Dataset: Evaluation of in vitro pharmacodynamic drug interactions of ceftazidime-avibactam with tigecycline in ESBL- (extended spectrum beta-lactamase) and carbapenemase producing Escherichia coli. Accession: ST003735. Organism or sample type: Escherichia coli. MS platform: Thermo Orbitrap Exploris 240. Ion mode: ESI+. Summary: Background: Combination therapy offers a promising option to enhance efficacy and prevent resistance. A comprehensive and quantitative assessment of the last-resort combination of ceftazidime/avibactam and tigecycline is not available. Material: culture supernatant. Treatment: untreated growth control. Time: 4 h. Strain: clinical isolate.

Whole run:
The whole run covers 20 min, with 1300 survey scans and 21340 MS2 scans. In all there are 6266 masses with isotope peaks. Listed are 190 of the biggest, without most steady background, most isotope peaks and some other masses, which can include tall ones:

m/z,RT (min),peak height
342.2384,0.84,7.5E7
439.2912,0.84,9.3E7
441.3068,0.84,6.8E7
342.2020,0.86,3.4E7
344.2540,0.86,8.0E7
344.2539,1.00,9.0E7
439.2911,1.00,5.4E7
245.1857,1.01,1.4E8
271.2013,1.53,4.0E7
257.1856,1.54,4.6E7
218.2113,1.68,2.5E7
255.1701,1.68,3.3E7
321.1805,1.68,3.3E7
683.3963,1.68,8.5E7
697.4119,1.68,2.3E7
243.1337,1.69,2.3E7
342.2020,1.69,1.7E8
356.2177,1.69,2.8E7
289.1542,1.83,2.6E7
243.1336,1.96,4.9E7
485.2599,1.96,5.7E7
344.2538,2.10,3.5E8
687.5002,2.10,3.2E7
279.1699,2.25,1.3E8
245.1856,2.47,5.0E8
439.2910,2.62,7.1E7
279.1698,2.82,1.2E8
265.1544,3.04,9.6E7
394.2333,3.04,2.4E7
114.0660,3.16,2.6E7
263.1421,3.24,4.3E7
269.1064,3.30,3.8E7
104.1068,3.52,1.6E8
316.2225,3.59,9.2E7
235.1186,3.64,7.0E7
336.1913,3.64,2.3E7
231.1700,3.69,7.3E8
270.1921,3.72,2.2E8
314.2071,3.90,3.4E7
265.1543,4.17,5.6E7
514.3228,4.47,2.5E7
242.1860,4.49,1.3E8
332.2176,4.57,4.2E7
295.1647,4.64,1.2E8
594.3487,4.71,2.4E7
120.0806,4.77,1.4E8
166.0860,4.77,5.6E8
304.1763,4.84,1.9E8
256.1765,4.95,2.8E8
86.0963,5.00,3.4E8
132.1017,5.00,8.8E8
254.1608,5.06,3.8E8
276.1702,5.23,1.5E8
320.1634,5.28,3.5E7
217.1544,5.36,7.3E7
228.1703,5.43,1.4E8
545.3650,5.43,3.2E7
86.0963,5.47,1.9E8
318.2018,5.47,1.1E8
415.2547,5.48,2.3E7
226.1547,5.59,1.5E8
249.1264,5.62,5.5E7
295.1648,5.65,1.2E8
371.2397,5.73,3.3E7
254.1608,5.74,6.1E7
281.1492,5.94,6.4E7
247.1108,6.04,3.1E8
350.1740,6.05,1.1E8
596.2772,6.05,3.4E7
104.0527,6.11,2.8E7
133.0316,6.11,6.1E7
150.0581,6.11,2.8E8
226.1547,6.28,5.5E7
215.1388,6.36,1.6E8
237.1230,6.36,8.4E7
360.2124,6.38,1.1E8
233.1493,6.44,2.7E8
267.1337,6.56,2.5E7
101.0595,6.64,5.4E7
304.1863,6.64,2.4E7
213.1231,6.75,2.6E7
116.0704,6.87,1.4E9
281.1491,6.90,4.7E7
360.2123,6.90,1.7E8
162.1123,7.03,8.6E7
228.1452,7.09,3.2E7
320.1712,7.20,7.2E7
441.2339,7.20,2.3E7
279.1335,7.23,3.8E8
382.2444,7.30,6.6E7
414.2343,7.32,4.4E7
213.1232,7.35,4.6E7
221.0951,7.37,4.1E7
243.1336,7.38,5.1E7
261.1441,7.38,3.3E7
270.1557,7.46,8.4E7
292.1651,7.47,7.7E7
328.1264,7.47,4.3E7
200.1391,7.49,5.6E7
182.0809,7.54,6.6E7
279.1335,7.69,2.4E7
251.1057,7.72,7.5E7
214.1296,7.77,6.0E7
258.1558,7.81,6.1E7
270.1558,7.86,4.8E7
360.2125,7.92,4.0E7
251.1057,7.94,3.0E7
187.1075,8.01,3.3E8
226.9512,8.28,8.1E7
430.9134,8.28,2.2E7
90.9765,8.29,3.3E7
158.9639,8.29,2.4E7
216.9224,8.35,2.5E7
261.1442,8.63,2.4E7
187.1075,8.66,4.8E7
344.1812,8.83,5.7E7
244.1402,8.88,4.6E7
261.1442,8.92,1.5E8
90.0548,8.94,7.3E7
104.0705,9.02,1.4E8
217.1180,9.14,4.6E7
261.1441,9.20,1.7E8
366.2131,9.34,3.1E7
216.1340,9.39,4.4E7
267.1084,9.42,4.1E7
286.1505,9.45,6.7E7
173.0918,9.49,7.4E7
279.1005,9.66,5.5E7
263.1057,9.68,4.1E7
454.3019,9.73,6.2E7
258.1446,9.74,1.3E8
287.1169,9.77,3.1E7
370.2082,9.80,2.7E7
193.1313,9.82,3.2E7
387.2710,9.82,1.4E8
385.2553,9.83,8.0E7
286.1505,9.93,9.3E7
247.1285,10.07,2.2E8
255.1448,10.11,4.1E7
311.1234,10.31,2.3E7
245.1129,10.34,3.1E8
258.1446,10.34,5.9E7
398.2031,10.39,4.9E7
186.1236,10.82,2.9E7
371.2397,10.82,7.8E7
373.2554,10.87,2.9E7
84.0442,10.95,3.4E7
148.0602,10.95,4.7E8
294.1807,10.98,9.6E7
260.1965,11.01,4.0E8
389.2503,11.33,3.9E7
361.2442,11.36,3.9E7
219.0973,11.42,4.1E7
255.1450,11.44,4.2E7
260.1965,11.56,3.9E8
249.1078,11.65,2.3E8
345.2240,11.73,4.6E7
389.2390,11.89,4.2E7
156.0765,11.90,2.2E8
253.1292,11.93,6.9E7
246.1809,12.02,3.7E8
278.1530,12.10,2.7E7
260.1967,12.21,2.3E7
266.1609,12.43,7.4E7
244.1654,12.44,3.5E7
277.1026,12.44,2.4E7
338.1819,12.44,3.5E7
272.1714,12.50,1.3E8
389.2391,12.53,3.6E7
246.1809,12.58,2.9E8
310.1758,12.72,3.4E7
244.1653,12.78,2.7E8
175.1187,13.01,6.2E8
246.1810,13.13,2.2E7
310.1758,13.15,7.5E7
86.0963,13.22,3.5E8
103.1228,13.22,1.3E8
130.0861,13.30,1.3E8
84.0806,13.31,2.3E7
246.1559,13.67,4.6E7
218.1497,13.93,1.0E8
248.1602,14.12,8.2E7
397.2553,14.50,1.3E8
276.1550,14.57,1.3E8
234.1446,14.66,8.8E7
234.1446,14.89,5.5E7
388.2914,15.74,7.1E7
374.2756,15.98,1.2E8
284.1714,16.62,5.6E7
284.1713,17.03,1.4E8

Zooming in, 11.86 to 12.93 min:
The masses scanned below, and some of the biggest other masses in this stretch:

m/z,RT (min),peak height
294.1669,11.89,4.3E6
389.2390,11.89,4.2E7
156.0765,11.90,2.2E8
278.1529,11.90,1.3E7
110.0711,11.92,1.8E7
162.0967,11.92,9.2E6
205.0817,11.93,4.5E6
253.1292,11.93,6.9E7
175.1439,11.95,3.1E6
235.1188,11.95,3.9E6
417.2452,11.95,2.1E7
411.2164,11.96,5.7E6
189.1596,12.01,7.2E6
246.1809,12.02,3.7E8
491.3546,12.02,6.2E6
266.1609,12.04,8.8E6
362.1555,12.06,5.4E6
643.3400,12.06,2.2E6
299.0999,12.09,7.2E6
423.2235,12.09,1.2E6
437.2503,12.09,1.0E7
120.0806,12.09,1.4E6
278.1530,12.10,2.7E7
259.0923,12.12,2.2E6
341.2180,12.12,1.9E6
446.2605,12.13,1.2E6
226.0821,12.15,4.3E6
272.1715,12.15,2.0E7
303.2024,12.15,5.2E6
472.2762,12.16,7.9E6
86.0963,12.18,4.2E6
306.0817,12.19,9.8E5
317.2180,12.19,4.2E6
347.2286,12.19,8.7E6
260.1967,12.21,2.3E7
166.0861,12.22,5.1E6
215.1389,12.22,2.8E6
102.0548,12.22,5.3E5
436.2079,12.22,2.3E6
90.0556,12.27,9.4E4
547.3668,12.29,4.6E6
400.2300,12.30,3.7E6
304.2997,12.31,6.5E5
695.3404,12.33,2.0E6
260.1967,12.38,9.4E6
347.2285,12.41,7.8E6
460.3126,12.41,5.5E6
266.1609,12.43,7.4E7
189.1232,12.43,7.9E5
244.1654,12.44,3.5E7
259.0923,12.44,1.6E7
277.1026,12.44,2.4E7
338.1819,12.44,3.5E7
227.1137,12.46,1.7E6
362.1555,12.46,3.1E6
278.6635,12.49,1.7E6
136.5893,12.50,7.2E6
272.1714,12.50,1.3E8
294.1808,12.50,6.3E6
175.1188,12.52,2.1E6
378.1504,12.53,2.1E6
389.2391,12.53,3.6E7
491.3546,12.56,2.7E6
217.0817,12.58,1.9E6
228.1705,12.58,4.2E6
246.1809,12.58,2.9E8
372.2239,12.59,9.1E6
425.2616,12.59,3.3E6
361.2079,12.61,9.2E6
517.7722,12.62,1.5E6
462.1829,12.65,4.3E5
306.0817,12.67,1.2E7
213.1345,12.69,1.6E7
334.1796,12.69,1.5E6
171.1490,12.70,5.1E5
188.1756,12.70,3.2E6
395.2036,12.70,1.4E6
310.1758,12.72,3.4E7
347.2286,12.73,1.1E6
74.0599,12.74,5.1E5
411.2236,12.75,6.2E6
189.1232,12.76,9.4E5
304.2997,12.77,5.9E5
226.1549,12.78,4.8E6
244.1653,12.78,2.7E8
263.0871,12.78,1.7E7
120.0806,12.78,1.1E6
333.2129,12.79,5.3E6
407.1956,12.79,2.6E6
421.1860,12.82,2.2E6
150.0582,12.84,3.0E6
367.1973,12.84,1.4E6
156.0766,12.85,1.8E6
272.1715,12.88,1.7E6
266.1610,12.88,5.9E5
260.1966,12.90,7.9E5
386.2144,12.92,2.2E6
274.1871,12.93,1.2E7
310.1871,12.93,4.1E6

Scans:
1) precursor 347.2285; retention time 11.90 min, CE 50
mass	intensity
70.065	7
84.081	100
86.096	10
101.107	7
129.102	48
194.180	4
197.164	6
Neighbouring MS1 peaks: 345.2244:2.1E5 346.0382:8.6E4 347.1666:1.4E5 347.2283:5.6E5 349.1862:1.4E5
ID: Tentatively Lys-Leu-Ser, CC(C)CC(NC(=O)C(N)CCCCN)C(=O)NC(CO)C(=O)O or a related isomer (C15H30N4O5, [M+H]+). Estimated probability 0.51. Likely class: Polypeptides.
Possible structures for C15H30N4O5 [M+H]+ (probability):
0.21 Lys-Leu-Ser, CC(C)CC(NC(=O)C(N)CCCCN)C(=O)NC(CO)C(=O)O
0.05 Lys-Ile-Ser, CCC(C)C(NC(=O)C(N)CCCCN)C(=O)NC(CO)C(=O)O
0.74 none of these
Peak formulas, by exact mass:
70.065 = C4H8N+
84.081 = C5H10N+
86.096 = C5H12N+
101.107 = C5H13N2+
129.102 = C6H13N2O+
197.164 = C11H21N2O+ (C4H10N2O4 lost)

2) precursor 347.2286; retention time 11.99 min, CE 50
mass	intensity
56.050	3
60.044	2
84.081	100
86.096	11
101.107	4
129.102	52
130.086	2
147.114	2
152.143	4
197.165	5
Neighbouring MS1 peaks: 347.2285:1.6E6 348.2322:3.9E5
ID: Tentatively Lys-Leu-Ser, CC(C)CC(NC(=O)C(N)CCCCN)C(=O)NC(CO)C(=O)O or a related isomer (C15H30N4O5, [M+H]+). Estimated probability 0.51. Likely class: Polypeptides.
Possible structures for C15H30N4O5 [M+H]+ (probability):
0.21 Lys-Leu-Ser, CC(C)CC(NC(=O)C(N)CCCCN)C(=O)NC(CO)C(=O)O
0.05 Lys-Ile-Ser, CCC(C)C(NC(=O)C(N)CCCCN)C(=O)NC(CO)C(=O)O
0.74 none of these
Peak formulas, by exact mass:
84.081 = C5H10N+
86.096 = C5H12N+
101.107 = C5H13N2+
129.102 = C6H13N2O+
197.165 = C11H21N2O+ (C4H10N2O4 lost)

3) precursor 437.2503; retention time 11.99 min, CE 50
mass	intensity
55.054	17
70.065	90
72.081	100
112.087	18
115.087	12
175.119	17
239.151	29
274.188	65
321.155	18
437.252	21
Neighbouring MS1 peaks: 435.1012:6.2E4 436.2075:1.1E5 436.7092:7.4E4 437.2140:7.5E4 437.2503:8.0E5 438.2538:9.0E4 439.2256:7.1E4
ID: Tentatively Val-Arg-Tyr, CC(C)C(N)C(=O)NC(CCCN=C(N)N)C(=O)NC(Cc1ccc(O)cc1)C(=O)O or a related isomer (C20H32N6O5, [M+H]+). Estimated probability 0.52. Likely class: Polypeptides.
Possible structures for C20H32N6O5 [M+H]+ (probability):
0.29 Val-Arg-Tyr, CC(C)C(N)C(=O)NC(CCCN=C(N)N)C(=O)NC(Cc1ccc(O)cc1)C(=O)O
0.71 none of these
Peak formulas, by exact mass:
55.054 = C4H7+
70.065 = C4H8N+
72.081 = C4H10N+
112.087 = C5H10N3+
115.087 = C5H11N2O+
175.119 = C6H15N4O2+
239.151 = C11H19N4O2+ (C9H14N2O3 lost)
274.188 = C11H24N5O3+ (C9H9NO2 lost)
321.155 = C15H21N4O4+ (C5H12N2O lost)
437.252 = C20H33N6O5+ (precursor)

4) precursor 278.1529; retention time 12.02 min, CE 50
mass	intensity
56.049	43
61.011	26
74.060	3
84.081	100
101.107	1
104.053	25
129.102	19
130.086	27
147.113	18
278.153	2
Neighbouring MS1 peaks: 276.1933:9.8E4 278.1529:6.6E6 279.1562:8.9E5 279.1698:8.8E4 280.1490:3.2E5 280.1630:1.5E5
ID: Tentatively methionyllysine, CSCCC(N)C(=O)NC(CCCCN)C(=O)O or a related isomer (C11H23N3O3S, [M+H]+). Estimated probability 0.66. Likely class: Carboxylic acids and derivatives.
Peak formulas, by exact mass:
56.049 = C3H6N+
61.011 = C2H5S+
84.081 = C5H10N+ (C6H14N2O3S lost)
104.053 = C4H10NS+ (C7H14N2O3 lost)
129.102 = C6H13N2O+ (C5H11NO2S lost)
130.086 = C6H12NO2+ (C5H12N2OS lost)
147.113 = C6H15N2O2+ (C5H9NOS lost)
278.153 = C11H24N3O3S+ (precursor)

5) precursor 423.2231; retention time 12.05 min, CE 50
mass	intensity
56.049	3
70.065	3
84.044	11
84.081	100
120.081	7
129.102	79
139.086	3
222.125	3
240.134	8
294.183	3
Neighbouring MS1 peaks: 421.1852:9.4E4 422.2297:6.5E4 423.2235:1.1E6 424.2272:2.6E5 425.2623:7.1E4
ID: Tentatively Lys-Phe-Glu, NCCCCC(N)C(=O)NC(Cc1ccccc1)C(=O)NC(CCC(=O)O)C(=O)O or a related isomer (C20H30N4O6, [M+H]+). Estimated probability 0.67. Likely class: Polypeptides.
Peak formulas, by exact mass:
84.044 = C4H6NO+
84.081 = C5H10N+
120.081 = C8H10N+
129.102 = C6H13N2O+
240.134 = C11H18N3O3+ (C9H13NO3 lost)

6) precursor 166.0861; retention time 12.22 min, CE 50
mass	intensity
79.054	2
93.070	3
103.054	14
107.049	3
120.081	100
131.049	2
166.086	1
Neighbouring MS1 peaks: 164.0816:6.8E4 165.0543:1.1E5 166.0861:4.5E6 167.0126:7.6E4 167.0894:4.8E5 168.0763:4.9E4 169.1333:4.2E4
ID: C9H11NO2, seen as [M+H]+. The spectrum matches Phenylalanine, NC(Cc1ccccc1)C(=O)O (MSI level 2). (Organic acids and derivatives > Carboxylic acids and derivatives).
Peak formulas, by exact mass:
79.054 = C6H7+ (C3H5NO2 lost)
93.070 = C7H9+ (C2H3NO2 lost)
103.054 = C8H7+ (CH5NO2 lost)
107.049 = C7H7O+ (C2H5NO lost)
120.081 = C8H10N+ (CH2O2 lost)
131.049 = C9H7O+ (H2O + NH3 lost)
166.086 = C9H12NO2+ (precursor)

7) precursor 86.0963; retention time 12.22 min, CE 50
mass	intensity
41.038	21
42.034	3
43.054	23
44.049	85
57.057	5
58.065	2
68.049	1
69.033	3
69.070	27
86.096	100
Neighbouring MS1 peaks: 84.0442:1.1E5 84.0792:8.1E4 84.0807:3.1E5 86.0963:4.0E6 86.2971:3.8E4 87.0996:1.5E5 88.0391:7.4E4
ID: The ion is C5H12N+. May be an in-source fragment. Estimated probability 1.00.
Peak formulas, by exact mass:
41.038 = C3H5+ (C2H7N lost)
43.054 = C3H7+ (C2H5N lost)
44.049 = C2H6N+ (C3H6 lost)
69.070 = C5H9+ (NH3 lost)
86.096 = C5H12N+ (precursor)

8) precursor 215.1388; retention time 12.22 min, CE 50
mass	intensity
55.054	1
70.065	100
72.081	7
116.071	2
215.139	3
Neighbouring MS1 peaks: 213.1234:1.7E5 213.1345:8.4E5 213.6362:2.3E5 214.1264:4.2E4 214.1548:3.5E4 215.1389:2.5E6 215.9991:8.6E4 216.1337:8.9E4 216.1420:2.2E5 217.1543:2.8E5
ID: The ion is C10H19N2O3+. Estimated probability 1.00. Likely class: Carboxylic acids and derivatives. May be an in-source fragment.
Peak formulas, by exact mass:
70.065 = C4H8N+ (C6H11NO3 lost)
72.081 = C4H10N+ (C6H9NO3 lost)
215.139 = C10H19N2O3+ (precursor)

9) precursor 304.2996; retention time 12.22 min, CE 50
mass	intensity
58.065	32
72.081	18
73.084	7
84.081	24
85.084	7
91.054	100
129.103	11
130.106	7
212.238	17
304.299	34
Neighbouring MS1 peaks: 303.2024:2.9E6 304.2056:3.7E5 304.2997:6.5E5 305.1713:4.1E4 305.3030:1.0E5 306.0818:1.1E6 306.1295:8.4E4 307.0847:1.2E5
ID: [M]+ of C21H38N: Benzododecinium, CCCCCCCCCCCC[N+](C)(C)Cc1ccccc1, or an isomer much like it. Estimated probability 0.92. Likely class: Benzene and substituted derivatives.
Peak formulas, by exact mass:
58.065 = C3H8N+
72.081 = C4H10N+
84.081 = C5H10N+
91.054 = C7H7+
212.238 = C14H30N+ (C7H8 lost)
304.299 = C21H38N+ (precursor)

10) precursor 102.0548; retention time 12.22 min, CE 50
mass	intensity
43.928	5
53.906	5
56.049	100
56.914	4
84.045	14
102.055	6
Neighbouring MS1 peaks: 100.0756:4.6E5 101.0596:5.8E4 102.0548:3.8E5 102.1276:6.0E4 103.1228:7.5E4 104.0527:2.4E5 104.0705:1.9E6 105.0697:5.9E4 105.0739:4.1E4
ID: The ion is C4H8NO2+. May be an in-source fragment. Estimated probability 1.00.
Peak formulas, by exact mass:
56.049 = C3H6N+ (CH2O2 lost)
84.045 = C4H6NO+ (H2O lost)
102.055 = C4H8NO2+ (precursor)

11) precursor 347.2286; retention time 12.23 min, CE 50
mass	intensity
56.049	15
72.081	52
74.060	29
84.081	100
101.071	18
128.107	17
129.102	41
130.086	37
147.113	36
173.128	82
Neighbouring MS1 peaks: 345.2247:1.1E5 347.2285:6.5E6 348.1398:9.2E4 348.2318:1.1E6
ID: C15H31N4O5+; most likely C15H30N4O5 as [M+H]+. No structure assigned. Estimated probability 1.00. Likely class: Polypeptides.
Possible structures for C15H30N4O5 [M+H]+ (probability):
0.49 threonylvalyllysine, CC(C)C(NC(=O)C(N)C(C)O)C(=O)NC(CCCCN)C(=O)O
0.51 none of these
Peak formulas, by exact mass:
56.049 = C3H6N+
72.081 = C4H10N+
74.060 = C3H8NO+
84.081 = C5H10N+
101.071 = C4H9N2O+
128.107 = C7H14NO+
129.102 = C6H13N2O+
130.086 = C6H12NO2+
147.113 = C6H15N2O2+
173.128 = C8H17N2O2+ (C7H14N2O3 lost)

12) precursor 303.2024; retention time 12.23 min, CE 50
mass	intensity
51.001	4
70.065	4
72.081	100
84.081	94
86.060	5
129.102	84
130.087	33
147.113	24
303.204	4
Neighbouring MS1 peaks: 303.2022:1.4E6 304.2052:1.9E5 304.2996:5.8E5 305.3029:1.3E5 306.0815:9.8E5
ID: C13H27N4O4+; most likely C13H26N4O4 as [M+H]+. No structure assigned. Estimated probability 0.99.
Possible structures for C13H26N4O4 [M+H]+ (probability):
0.10 Lys-Val-Gly, CC(C)C(NC(=O)C(N)CCCCN)C(=O)NCC(=O)O
0.09 glycylvalyllysine, CC(C)C(NC(=O)CN)C(=O)NC(CCCCN)C(=O)O
0.81 none of these
Peak formulas, by exact mass:
70.065 = C4H8N+
72.081 = C4H10N+
84.081 = C5H10N+
86.060 = C4H8NO+
129.102 = C6H13N2O+ (C7H14N2O3 lost)
130.087 = C6H12NO2+ (C7H15N3O2 lost)
147.113 = C6H15N2O2+ (C7H12N2O2 lost)
303.204 = C13H27N4O4+ (precursor)

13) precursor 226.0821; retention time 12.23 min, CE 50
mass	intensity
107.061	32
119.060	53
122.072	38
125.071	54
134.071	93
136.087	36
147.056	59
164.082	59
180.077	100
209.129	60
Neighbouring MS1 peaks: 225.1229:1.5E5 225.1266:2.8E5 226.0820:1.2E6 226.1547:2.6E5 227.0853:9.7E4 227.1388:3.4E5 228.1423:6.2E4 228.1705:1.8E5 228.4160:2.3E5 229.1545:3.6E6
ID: C9H12N3O4+; most likely C9H11N3O4 as [M+H]+. No structure assigned. Estimated probability 0.95. Likely class: Carboxylic acids and derivatives.
Possible structures for C9H11N3O4 [M+H]+ (probability):
0.09 3-[(3S)-3-amino-3-carboxypropyl]pyrazine-2-carboxylic acid, NC(CCc1nccnc1C(=O)O)C(=O)O
0.03 2-[5-(2-aminoethyl)-1H-imidazol-2-yl]but-2-enedioic acid, NCCc1cnc(C(=CC(=O)O)C(=O)O)[nH]1
0.88 none of these
Peak formulas, by exact mass:
107.061 = C6H7N2+ (C3H5NO4 lost)
119.060 = C7H7N2+ (C2H5NO4 lost)
122.072 = C6H8N3+ (C3H4O4 lost)
125.071 = C6H9N2O+ (C3H3NO3 lost)
134.071 = C7H8N3+ (C2H4O4 lost)
136.087 = C7H10N3+ (C2H2O4 lost)
147.056 = C8H7N2O+ (CH5NO3 lost)
164.082 = C8H10N3O+ (CH2O3 lost)
180.077 = C8H10N3O2+ (CH2O2 lost)

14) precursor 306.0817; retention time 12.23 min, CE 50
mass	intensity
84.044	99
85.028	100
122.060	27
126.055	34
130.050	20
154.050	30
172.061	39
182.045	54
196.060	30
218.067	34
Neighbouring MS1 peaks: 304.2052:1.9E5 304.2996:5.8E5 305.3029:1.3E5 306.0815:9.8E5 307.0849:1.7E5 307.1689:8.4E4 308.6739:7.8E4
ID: C11H16NO9+; most likely C11H15NO9 as [M+H]+. No structure assigned. Estimated probability 0.99. Likely class: Carboxylic acids and derivatives.
Peak formulas, by exact mass:
84.044 = C4H6NO+
85.028 = C4H5O2+
122.060 = C7H8NO+ (C4H8O8 lost)
126.055 = C6H8NO2+ (C5H8O7 lost)
130.050 = C5H8NO3+ (C6H8O6 lost)
154.050 = C7H8NO3+ (C4H8O6 lost)
172.061 = C7H10NO4+ (C4H6O5 lost)
182.045 = C8H8NO4+ (C3H8O5 lost)
196.060 = C9H10NO4+ (C2H6O5 lost)

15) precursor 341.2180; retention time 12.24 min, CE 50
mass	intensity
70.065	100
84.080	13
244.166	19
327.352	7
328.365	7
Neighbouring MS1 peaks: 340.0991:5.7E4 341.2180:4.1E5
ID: The ion is C16H29N4O4+. Estimated probability 1.00.
Possible structures for C16H28N4O4 [M+H]+ (probability):
0.08 prolylprolyllysine, NCCCCC(NC(=O)C1CCCN1C(=O)C1CCCN1)C(=O)O
0.05 Pro-Lys-Pro, NCCCCC(NC(=O)C1CCCN1)C(=O)N1CCCC1C(=O)O
0.87 none of these
Peak formulas, by exact mass:
70.065 = C4H8N+
84.080 = C5H10N+
244.166 = C11H22N3O3+ (C5H7NO lost)

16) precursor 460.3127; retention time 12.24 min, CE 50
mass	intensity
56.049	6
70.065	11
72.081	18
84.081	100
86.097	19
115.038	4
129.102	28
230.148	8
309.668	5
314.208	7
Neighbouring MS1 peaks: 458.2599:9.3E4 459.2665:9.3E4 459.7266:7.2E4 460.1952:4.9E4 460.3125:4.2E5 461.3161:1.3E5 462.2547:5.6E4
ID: C21H42N5O6+; most likely C21H41N5O6 as [M+H]+. No structure assigned. Estimated probability 0.97. Likely class: Polypeptides.
Peak formulas, by exact mass:
56.049 = C3H6N+
70.065 = C4H8N+
72.081 = C4H10N+
84.081 = C5H10N+
86.097 = C5H12N+
115.038 = C5H7O3+
129.102 = C6H13N2O+
314.208 = C15H28N3O4+ (C6H14N2O2 lost)

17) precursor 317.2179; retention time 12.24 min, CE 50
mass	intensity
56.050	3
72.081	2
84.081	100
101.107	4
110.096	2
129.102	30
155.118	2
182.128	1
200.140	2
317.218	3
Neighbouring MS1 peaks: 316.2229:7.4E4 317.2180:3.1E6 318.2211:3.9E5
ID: C14H29N4O4+; most likely C14H28N4O4 as [M+H]+. No structure assigned. Estimated probability 0.98. Likely class: Polypeptides.
Peak formulas, by exact mass:
84.081 = C5H10N+
101.107 = C5H13N2+
129.102 = C6H13N2O+ (C8H16N2O3 lost)
317.218 = C14H29N4O4+ (precursor)

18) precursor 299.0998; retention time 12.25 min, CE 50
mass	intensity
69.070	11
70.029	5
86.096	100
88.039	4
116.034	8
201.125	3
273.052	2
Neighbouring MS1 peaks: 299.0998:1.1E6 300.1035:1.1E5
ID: C9H20N2O7P+; most likely C9H19N2O7P as [M+H]+. No structure assigned. Estimated probability 0.99. Likely class: Carboxylic acids and derivatives.
Possible structures for C9H19N2O7P [M+H]+ (probability):
0.19 CCC(C)C(N)C(=O)NC(COP(=O)(O)O)C(=O)O (in silico)
0.04 CC(C)CC(N)C(=O)NC(COP(=O)(O)O)C(=O)O (in silico)
0.77 none of these
Peak formulas, by exact mass:
69.070 = C5H9+
70.029 = C3H4NO+
86.096 = C5H12N+
88.039 = C3H6NO2+
116.034 = C4H6NO3+ (C5H14NO4P lost)

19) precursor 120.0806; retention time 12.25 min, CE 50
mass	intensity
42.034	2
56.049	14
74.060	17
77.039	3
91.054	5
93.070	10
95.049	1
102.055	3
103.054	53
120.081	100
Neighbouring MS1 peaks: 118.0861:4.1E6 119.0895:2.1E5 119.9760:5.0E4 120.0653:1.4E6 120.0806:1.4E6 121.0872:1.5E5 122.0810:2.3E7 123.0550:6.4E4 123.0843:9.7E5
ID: The ion is C8H10N+. May be an in-source fragment. Estimated probability 1.00.
Peak formulas, by exact mass:
56.049 = C3H6N+ (C5H4 lost)
77.039 = C6H5+ (C2H5N lost)
91.054 = C7H7+ (CH3N lost)
93.070 = C7H9+ (HCN lost)
103.054 = C8H7+ (NH3 lost)
120.081 = C8H10N+ (precursor)

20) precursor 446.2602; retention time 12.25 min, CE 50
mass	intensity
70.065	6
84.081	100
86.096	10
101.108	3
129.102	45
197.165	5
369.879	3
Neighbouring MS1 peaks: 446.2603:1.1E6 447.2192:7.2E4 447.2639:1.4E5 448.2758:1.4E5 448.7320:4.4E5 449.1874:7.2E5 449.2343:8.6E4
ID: C19H36N5O7+; most likely C19H35N5O7 as [M+H]+. No structure assigned. Estimated probability 0.97.
Peak formulas, by exact mass:
70.065 = C4H8N+
84.081 = C5H10N+
86.096 = C5H12N+
129.102 = C6H13N2O+
197.165 = C11H21N2O+

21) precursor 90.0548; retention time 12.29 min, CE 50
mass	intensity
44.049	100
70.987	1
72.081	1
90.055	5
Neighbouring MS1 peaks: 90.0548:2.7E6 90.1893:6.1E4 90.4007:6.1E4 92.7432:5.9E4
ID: The ion is C3H8NO2+. Estimated probability 1.00.
Peak formulas, by exact mass:
44.049 = C2H6N+ (CH2O2 lost)
90.055 = C3H8NO2+ (precursor)

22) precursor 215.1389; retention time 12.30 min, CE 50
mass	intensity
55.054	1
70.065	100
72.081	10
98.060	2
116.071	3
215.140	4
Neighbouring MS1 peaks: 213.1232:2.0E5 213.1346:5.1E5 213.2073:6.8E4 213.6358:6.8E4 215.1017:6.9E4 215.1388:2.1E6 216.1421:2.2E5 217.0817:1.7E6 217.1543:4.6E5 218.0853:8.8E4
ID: The ion is C10H19N2O3+. Estimated probability 1.00. Likely class: Carboxylic acids and derivatives. May be an in-source fragment.
Peak formulas, by exact mass:
70.065 = C4H8N+ (C6H11NO3 lost)
72.081 = C4H10N+ (C6H9NO3 lost)
215.140 = C10H19N2O3+ (precursor)

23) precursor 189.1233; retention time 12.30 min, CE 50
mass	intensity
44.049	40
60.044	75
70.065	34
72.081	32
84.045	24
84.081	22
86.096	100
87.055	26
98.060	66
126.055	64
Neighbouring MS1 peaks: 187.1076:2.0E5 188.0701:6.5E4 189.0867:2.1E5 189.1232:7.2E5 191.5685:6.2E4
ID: The ion is C8H17N2O3+. Estimated probability 1.00. Likely class: Carboxylic acids and derivatives. May be an in-source fragment.
Peak formulas, by exact mass:
44.049 = C2H6N+ (C6H11NO3 lost)
60.044 = C2H6NO+ (C6H11NO2 lost)
70.065 = C4H8N+ (C4H9NO3 lost)
72.081 = C4H10N+ (C4H7NO3 lost)
84.045 = C4H6NO+ (C4H11NO2 lost)
84.081 = C5H10N+ (C3H7NO3 lost)
86.096 = C5H12N+ (C3H5NO3 lost)
87.055 = C3H7N2O+ (C5H10O2 lost)
98.060 = C5H8NO+ (C3H9NO2 lost)
126.055 = C6H8NO2+

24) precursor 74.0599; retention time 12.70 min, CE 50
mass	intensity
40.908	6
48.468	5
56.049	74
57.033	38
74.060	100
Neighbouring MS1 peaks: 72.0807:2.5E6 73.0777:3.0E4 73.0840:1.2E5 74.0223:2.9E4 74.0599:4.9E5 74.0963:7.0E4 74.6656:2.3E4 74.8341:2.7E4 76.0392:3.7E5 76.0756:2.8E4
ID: C3H8NO+; most likely C3H7NO as [M+H]+. No structure assigned. Estimated probability 0.72.
Possible structures for C3H7NO [M+H]+ (probability):
0.28 2-aminoprop-2-en-1-ol, C=C(N)CO
0.13 Propanamide, CCC(N)=O
0.10 Aminoacetone, CC(=O)CN
0.09 N-Methylacetamide, CNC(C)=O
0.40 none of these
Peak formulas, by exact mass:
56.049 = C3H6N+ (H2O lost)
57.033 = C3H5O+ (NH3 lost)
74.060 = C3H8NO+ (precursor)

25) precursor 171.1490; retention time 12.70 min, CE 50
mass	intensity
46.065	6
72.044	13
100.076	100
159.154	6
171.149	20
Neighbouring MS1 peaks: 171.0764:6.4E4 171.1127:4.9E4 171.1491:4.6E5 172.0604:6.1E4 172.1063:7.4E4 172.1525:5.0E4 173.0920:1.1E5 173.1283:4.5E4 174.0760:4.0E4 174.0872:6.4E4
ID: C9H19N2O+; most likely C9H18N2O as [M+H]+. No structure assigned. Estimated probability 0.80.
Peak formulas, by exact mass:
46.065 = C2H8N+ (C7H11NO lost)
72.044 = C3H6NO+ (C6H13N lost)
100.076 = C5H10NO+ (C4H9N lost)
171.149 = C9H19N2O+ (precursor)

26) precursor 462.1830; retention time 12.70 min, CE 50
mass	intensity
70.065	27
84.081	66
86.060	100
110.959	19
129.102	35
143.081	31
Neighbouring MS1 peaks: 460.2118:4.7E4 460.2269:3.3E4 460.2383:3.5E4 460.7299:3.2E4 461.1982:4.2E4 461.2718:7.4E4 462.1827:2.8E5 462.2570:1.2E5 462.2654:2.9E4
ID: Ion formula probably C17H28N5O10+. Estimated probability 0.51.
Peak formulas, by exact mass:
70.065 = C4H8N+
84.081 = C5H10N+
86.060 = C4H8NO+
129.102 = C6H13N2O+
143.081 = C6H11N2O2+

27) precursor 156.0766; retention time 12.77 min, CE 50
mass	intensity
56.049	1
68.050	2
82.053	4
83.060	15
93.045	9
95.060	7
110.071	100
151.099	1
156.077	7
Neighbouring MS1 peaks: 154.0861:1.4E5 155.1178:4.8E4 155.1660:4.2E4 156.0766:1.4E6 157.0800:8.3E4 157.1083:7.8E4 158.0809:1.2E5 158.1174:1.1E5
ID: [M+H]+ of histidine (C6H9N3O2); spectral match. NC(Cc1cnc[nH]1)C(=O)O. Compound class: Organic acids and derivatives / Carboxylic acids and derivatives.
Peak formulas, by exact mass:
56.049 = C3H6N+ (C3H4N2O2 lost)
68.050 = C4H6N+ (C2H4N2O2 lost)
83.060 = C4H7N2+ (piece *Cc1cnc[nH]1)
93.045 = C5H5N2+ (CH5NO2 lost)
95.060 = C5H7N2+ (CH3NO2 lost)
110.071 = C5H8N3+ histidine immonium
156.077 = C6H10N3O2+ (precursor)

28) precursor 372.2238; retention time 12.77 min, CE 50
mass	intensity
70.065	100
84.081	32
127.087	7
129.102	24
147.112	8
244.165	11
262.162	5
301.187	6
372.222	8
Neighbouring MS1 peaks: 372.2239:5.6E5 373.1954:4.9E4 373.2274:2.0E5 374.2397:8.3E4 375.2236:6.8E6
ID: C16H30N5O5+; most likely C16H29N5O5 as [M+H]+. No structure assigned. Estimated probability 0.99. Likely class: Polypeptides.
Possible structures for C16H29N5O5 [M+H]+ (probability):
0.23 CC(N)C(=O)NCC(=O)N1CCCC1C(=O)NC(CCCCN)C(=O)O (in silico)
0.77 none of these
Peak formulas, by exact mass:
70.065 = C4H8N+
84.081 = C5H10N+
127.087 = C6H11N2O+
129.102 = C6H13N2O+
147.112 = C6H15N2O2+
244.165 = C11H22N3O3+ (C5H8N2O2 lost)
301.187 = C13H25N4O4+ (C3H5NO lost)
372.222 = C16H30N5O5+ (precursor)

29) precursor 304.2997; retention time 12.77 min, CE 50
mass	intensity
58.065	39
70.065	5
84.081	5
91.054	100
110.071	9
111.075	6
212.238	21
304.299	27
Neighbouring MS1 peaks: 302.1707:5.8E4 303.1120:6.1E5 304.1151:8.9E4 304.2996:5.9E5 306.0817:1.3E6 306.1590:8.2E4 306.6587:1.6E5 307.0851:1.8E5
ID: [M]+ of C21H38N: Benzododecinium, CCCCCCCCCCCC[N+](C)(C)Cc1ccccc1, or an isomer much like it. Estimated probability 0.96. Likely class: Benzene and substituted derivatives.
Peak formulas, by exact mass:
58.065 = C3H8N+
70.065 = C4H8N+
84.081 = C5H10N+
91.054 = C7H7+
212.238 = C14H30N+ (C7H8 lost)
304.299 = C21H38N+ (precursor)

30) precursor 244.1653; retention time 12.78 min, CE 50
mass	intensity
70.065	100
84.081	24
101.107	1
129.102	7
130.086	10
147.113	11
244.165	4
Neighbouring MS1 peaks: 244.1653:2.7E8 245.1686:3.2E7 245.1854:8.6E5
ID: The ion is C11H22N3O3+. Estimated probability 1.00. Likely class: Carboxylic acids and derivatives.
Peak formulas, by exact mass:
70.065 = C4H8N+ (C7H14N2O3 lost)
84.081 = C5H10N+ (C6H12N2O3 lost)
129.102 = C6H13N2O+ (C5H9NO2 lost)
130.086 = C6H12NO2+ (C5H10N2O lost)
147.113 = C6H15N2O2+ (C5H7NO lost)
244.165 = C11H22N3O3+ (precursor)

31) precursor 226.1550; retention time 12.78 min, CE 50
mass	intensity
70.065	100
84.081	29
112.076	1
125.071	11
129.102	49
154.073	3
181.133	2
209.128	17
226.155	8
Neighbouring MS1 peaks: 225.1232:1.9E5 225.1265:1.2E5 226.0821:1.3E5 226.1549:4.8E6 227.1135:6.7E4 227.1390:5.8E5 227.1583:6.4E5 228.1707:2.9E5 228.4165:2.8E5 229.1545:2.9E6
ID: The ion is C11H20N3O2+. Estimated probability 1.00. Likely class: Carboxylic acids and derivatives.
Peak formulas, by exact mass:
70.065 = C4H8N+ (C7H12N2O2 lost)
84.081 = C5H10N+ (C6H10N2O2 lost)
125.071 = C6H9N2O+ (C5H11NO lost)
129.102 = C6H13N2O+ (C5H7NO lost)
209.128 = C11H17N2O2+ (NH3 lost)
226.155 = C11H20N3O2+ (precursor)

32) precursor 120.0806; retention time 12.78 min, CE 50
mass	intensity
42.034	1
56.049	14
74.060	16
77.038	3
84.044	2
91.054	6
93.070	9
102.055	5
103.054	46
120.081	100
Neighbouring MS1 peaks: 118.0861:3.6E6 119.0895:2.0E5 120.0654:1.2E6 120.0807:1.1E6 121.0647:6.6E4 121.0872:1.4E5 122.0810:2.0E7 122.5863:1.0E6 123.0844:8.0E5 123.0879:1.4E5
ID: The ion is C8H10N+. May be an in-source fragment. Estimated probability 1.00.
Peak formulas, by exact mass:
56.049 = C3H6N+ (C5H4 lost)
77.038 = C6H5+ (C2H5N lost)
91.054 = C7H7+ (CH3N lost)
93.070 = C7H9+ (HCN lost)
103.054 = C8H7+ (NH3 lost)
120.081 = C8H10N+ (precursor)

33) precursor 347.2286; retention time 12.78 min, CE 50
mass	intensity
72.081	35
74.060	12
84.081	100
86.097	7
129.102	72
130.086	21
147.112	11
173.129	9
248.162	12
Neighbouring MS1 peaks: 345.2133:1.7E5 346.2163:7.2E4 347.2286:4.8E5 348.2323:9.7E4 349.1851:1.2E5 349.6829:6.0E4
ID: C15H31N4O5+; most likely C15H30N4O5 as [M+H]+. No structure assigned. Estimated probability 0.98. Likely class: Polypeptides.
Possible structures for C15H30N4O5 [M+H]+ (probability):
0.49 threonylvalyllysine, CC(C)C(NC(=O)C(N)C(C)O)C(=O)NC(CCCCN)C(=O)O
0.51 none of these
Peak formulas, by exact mass:
72.081 = C4H10N+
74.060 = C3H8NO+
84.081 = C5H10N+
86.097 = C5H12N+
129.102 = C6H13N2O+
130.086 = C6H12NO2+
147.112 = C6H15N2O2+
173.129 = C8H17N2O2+ (C7H14N2O3 lost)

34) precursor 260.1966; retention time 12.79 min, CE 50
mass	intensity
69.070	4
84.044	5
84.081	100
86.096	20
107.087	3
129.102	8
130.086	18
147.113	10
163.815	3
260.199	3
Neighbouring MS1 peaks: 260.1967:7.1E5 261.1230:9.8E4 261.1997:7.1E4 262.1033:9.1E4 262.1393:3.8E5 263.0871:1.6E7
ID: [M+H]+ of H-Lys-Leu-OH (C12H25N3O3); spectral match. C(C)(C)CC(NC(=O)C(N)CCCCN)C(=O)O Could also be Lysyl-Isoleucine (CCC(C)C(NC(=O)C(N)CCCCN)C(=O)O). Class: Carboxylic acids and derivatives.
Peak formulas, by exact mass:
84.081 = C5H10N+ (C7H16N2O3 lost)
86.096 = C5H12N+ (C7H14N2O3 lost)
129.102 = C6H13N2O+ (C6H13NO2 lost)
130.086 = C6H12NO2+ (C6H14N2O lost)
147.113 = C6H15N2O2+ (C6H11NO lost)
260.199 = C12H26N3O3+ (precursor)

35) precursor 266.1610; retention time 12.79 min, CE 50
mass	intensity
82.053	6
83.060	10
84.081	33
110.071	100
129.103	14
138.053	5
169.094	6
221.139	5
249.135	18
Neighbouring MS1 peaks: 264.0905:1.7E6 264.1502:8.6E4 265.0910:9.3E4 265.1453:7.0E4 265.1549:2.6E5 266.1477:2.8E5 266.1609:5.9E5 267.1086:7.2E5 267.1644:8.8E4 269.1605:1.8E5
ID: The ion is C12H20N5O2+. Estimated probability 0.95. Likely class: Carboxylic acids and derivatives.
Peak formulas, by exact mass:
83.060 = C4H7N2+ (C8H13N3O2 lost)
84.081 = C5H10N+ (C7H10N4O2 lost)
110.071 = C5H8N3+ (C7H12N2O2 lost)
129.103 = C6H13N2O+ (C6H7N3O lost)
249.135 = C12H17N4O2+ (NH3 lost)

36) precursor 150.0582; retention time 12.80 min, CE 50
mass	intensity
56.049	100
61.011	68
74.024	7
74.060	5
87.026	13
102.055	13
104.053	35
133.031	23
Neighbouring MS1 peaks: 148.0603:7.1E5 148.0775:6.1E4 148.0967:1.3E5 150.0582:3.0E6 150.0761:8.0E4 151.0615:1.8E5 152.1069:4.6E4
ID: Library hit: Methionine; C5H11NO2S; [M+H]+; CSCCC(N)C(=O)O. Class: Organic acids and derivatives / Carboxylic acids and derivatives.
Peak formulas, by exact mass:
56.049 = C3H6N+ (C2H6O2S lost)
61.011 = C2H5S+ (C3H7NO2 lost)
74.024 = C2H4NO2+ (C3H8S lost)
74.060 = C3H8NO+ (C2H4OS lost)
87.026 = C4H7S+ (CH5NO2 lost)
102.055 = C4H8NO2+ (CH4S lost)
104.053 = C4H10NS+ (CH2O2 lost)
133.031 = C5H9O2S+ (NH3 lost)

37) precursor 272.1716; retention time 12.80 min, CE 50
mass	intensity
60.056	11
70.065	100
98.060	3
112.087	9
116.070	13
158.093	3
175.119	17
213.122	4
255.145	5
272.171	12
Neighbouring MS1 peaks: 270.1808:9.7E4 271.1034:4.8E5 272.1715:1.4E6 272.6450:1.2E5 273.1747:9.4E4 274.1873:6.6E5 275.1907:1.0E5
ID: C11H22N5O3+; most likely C11H21N5O3 as [M+H]+. No structure assigned. Estimated probability 0.99. Likely class: Carboxylic acids and derivatives.
Possible structures for C11H21N5O3 [M+H]+ (probability):
0.40 NC(N)=NCCCC(N)C(=O)N1CCCC1C(=O)O
0.07 Prolylarginine, N=C(N)NCCCC(NC(=O)C1CCCN1)C(=O)O
0.53 none of these
Peak formulas, by exact mass:
70.065 = C4H8N+
112.087 = C5H10N3+ (C6H12N2O3 lost)
116.070 = C5H10NO2+ (C6H12N4O lost)
175.119 = C6H15N4O2+ (C5H7NO lost)
255.145 = C11H19N4O3+ (NH3 lost)
272.171 = C11H22N5O3+ (precursor)

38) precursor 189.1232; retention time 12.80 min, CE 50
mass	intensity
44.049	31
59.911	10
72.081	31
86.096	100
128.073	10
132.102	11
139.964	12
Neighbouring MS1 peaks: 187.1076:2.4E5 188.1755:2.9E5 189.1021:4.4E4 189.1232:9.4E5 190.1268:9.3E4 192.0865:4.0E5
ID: The ion is C8H17N2O3+. Estimated probability 1.00. Likely class: Carboxylic acids and derivatives. May be an in-source fragment.
Peak formulas, by exact mass:
44.049 = C2H6N+ (C6H11NO3 lost)
72.081 = C4H10N+ (C4H7NO3 lost)
86.096 = C5H12N+ (C3H5NO3 lost)
132.102 = C6H14NO2+ (C2H3NO lost)

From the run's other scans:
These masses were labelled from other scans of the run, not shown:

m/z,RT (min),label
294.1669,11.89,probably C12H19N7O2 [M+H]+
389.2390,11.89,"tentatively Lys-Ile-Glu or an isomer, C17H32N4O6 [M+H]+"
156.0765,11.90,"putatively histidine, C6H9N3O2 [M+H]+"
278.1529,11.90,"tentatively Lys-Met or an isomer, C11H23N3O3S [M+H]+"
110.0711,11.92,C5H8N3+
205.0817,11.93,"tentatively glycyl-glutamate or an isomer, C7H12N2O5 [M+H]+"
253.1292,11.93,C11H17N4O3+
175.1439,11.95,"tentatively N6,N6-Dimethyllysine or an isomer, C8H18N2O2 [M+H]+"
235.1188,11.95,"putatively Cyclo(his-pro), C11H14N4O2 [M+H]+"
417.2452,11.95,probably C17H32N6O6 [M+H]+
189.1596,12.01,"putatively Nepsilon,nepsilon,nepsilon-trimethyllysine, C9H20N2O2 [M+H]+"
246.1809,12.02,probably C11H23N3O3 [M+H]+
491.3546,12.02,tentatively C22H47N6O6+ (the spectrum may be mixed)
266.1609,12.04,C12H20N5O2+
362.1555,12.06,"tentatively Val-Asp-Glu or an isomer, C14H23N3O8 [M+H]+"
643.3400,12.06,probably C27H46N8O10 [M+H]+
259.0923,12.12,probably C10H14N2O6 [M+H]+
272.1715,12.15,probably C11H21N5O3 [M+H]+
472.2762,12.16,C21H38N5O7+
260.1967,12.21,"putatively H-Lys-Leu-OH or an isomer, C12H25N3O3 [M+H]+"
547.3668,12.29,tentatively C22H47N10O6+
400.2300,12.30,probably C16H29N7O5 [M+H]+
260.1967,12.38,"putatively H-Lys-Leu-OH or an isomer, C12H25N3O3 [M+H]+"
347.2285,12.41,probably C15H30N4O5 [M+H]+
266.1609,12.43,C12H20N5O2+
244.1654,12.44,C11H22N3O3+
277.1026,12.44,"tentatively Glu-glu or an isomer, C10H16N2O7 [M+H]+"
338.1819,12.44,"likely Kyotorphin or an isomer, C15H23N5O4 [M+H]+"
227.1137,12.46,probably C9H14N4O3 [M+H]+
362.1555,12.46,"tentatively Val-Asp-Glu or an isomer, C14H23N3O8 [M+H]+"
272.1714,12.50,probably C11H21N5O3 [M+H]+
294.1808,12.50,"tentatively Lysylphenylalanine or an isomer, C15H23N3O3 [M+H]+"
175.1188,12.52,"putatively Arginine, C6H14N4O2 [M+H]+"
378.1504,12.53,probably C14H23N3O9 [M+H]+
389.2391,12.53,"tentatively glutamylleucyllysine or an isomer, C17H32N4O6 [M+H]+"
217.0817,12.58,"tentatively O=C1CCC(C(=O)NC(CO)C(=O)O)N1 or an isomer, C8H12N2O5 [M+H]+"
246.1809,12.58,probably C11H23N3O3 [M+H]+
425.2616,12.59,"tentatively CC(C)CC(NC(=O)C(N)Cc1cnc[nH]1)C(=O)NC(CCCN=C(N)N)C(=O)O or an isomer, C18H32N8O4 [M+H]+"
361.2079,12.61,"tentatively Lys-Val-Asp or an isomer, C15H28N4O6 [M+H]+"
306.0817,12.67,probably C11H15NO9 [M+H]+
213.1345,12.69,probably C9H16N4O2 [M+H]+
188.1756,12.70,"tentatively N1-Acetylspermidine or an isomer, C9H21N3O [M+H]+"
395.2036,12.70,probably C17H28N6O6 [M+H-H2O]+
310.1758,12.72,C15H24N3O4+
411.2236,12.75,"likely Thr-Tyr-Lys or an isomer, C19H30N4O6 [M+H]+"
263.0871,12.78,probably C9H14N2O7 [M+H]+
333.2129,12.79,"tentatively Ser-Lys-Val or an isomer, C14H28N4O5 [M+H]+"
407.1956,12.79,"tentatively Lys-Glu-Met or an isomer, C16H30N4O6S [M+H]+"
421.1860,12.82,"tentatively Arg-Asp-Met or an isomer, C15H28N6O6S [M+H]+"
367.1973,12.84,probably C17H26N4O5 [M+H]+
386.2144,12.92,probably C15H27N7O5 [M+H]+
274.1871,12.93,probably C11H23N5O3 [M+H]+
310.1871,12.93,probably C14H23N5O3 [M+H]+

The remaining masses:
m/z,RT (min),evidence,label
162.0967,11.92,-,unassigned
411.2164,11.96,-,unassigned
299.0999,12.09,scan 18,probably C9H19N2O7P [M+H]+
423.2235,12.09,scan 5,"tentatively Lys-Phe-Glu or an isomer, C20H30N4O6 [M+H]+"
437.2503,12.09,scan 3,"tentatively Val-Arg-Tyr or an isomer, C20H32N6O5 [M+H]+"
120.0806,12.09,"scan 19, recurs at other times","C8H10N+ (perhaps background, or a peak's tail)"
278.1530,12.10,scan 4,"tentatively methionyllysine or an isomer, C11H23N3O3S [M+H]+"
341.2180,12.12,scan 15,C16H29N4O4+
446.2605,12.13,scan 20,probably C19H35N5O7 [M+H]+
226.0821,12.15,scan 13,probably C9H11N3O4 [M+H]+
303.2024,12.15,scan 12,probably C13H26N4O4 [M+H]+
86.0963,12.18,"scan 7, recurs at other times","C5H12N+ (perhaps background, or a peak's tail)"
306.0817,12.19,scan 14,probably C11H15NO9 [M+H]+
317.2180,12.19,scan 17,probably C14H28N4O4 [M+H]+
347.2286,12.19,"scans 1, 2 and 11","tentatively Lys-Leu-Ser or an isomer, C15H30N4O5 [M+H]+"
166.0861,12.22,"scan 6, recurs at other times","putatively Phenylalanine, C9H11NO2 [M+H]+ (perhaps background, or a peak's tail)"
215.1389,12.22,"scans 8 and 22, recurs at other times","C10H19N2O3+ (perhaps background, or a peak's tail)"
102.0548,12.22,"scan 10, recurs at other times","C4H8NO2+ (perhaps background, or a peak's tail)"
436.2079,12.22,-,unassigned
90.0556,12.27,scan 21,C3H8NO2+
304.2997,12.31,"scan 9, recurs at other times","Benzododecinium or an isomer, C21H38N [M]+, usually a lab contaminant (perhaps background, or a peak's tail)"
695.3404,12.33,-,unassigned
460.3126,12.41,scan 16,probably C21H41N5O6 [M+H]+
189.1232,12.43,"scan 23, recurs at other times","C8H17N2O3+ (perhaps background, or a peak's tail)"
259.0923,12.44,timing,probably [M+H-H2O]+ of the molecule that gives 277.1026 (tentatively Glu-glu or an isomer)
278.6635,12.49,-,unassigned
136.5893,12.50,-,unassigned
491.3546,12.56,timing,probably [2M+H]+ of the molecule that gives 246.1809 (C11H23N3O3)
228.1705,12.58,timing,probably [M+H-H2O]+ of the molecule that gives 246.1809 (C11H23N3O3)
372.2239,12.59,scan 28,probably C16H29N5O5 [M+H]+
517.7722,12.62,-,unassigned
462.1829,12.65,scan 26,tentatively C17H28N5O10+
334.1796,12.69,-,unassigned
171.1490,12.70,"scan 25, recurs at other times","probably C9H18N2O [M+H]+ (perhaps background, or a peak's tail)"
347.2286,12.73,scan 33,probably C15H30N4O5 [M+H]+
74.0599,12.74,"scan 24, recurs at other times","probably C3H7NO [M+H]+ (perhaps background, or a peak's tail)"
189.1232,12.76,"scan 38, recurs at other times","C8H17N2O3+ (perhaps background, or a peak's tail)"
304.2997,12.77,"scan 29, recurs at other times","Benzododecinium or an isomer, C21H38N [M]+, usually a lab contaminant (perhaps background, or a peak's tail)"
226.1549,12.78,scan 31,C11H20N3O2+
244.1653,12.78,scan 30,C11H22N3O3+
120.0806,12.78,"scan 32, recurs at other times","C8H10N+ (perhaps background, or a peak's tail)"
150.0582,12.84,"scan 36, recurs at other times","putatively Methionine, C5H11NO2S [M+H]+ (perhaps background, or a peak's tail)"
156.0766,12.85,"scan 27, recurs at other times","putatively histidine, C6H9N3O2 [M+H]+ (perhaps background, or a peak's tail)"
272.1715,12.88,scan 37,probably C11H21N5O3 [M+H]+
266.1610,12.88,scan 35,C12H20N5O2+
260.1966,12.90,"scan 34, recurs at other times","putatively H-Lys-Leu-OH or an isomer, C12H25N3O3 [M+H]+ (perhaps background, or a peak's tail)"

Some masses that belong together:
- At 12.44 min, 2 masses probably come from one molecule, tentatively Glu-glu or an isomer (C10H16N2O7): 277.1026 [M+H]+ and 259.0923 [M+H-H2O]+.
- At 12.58 min, 3 masses probably come from one molecule, C11H23N3O3: 246.1809 [M+H]+, 228.1705 [M+H-H2O]+ and 491.3546 [2M+H]+.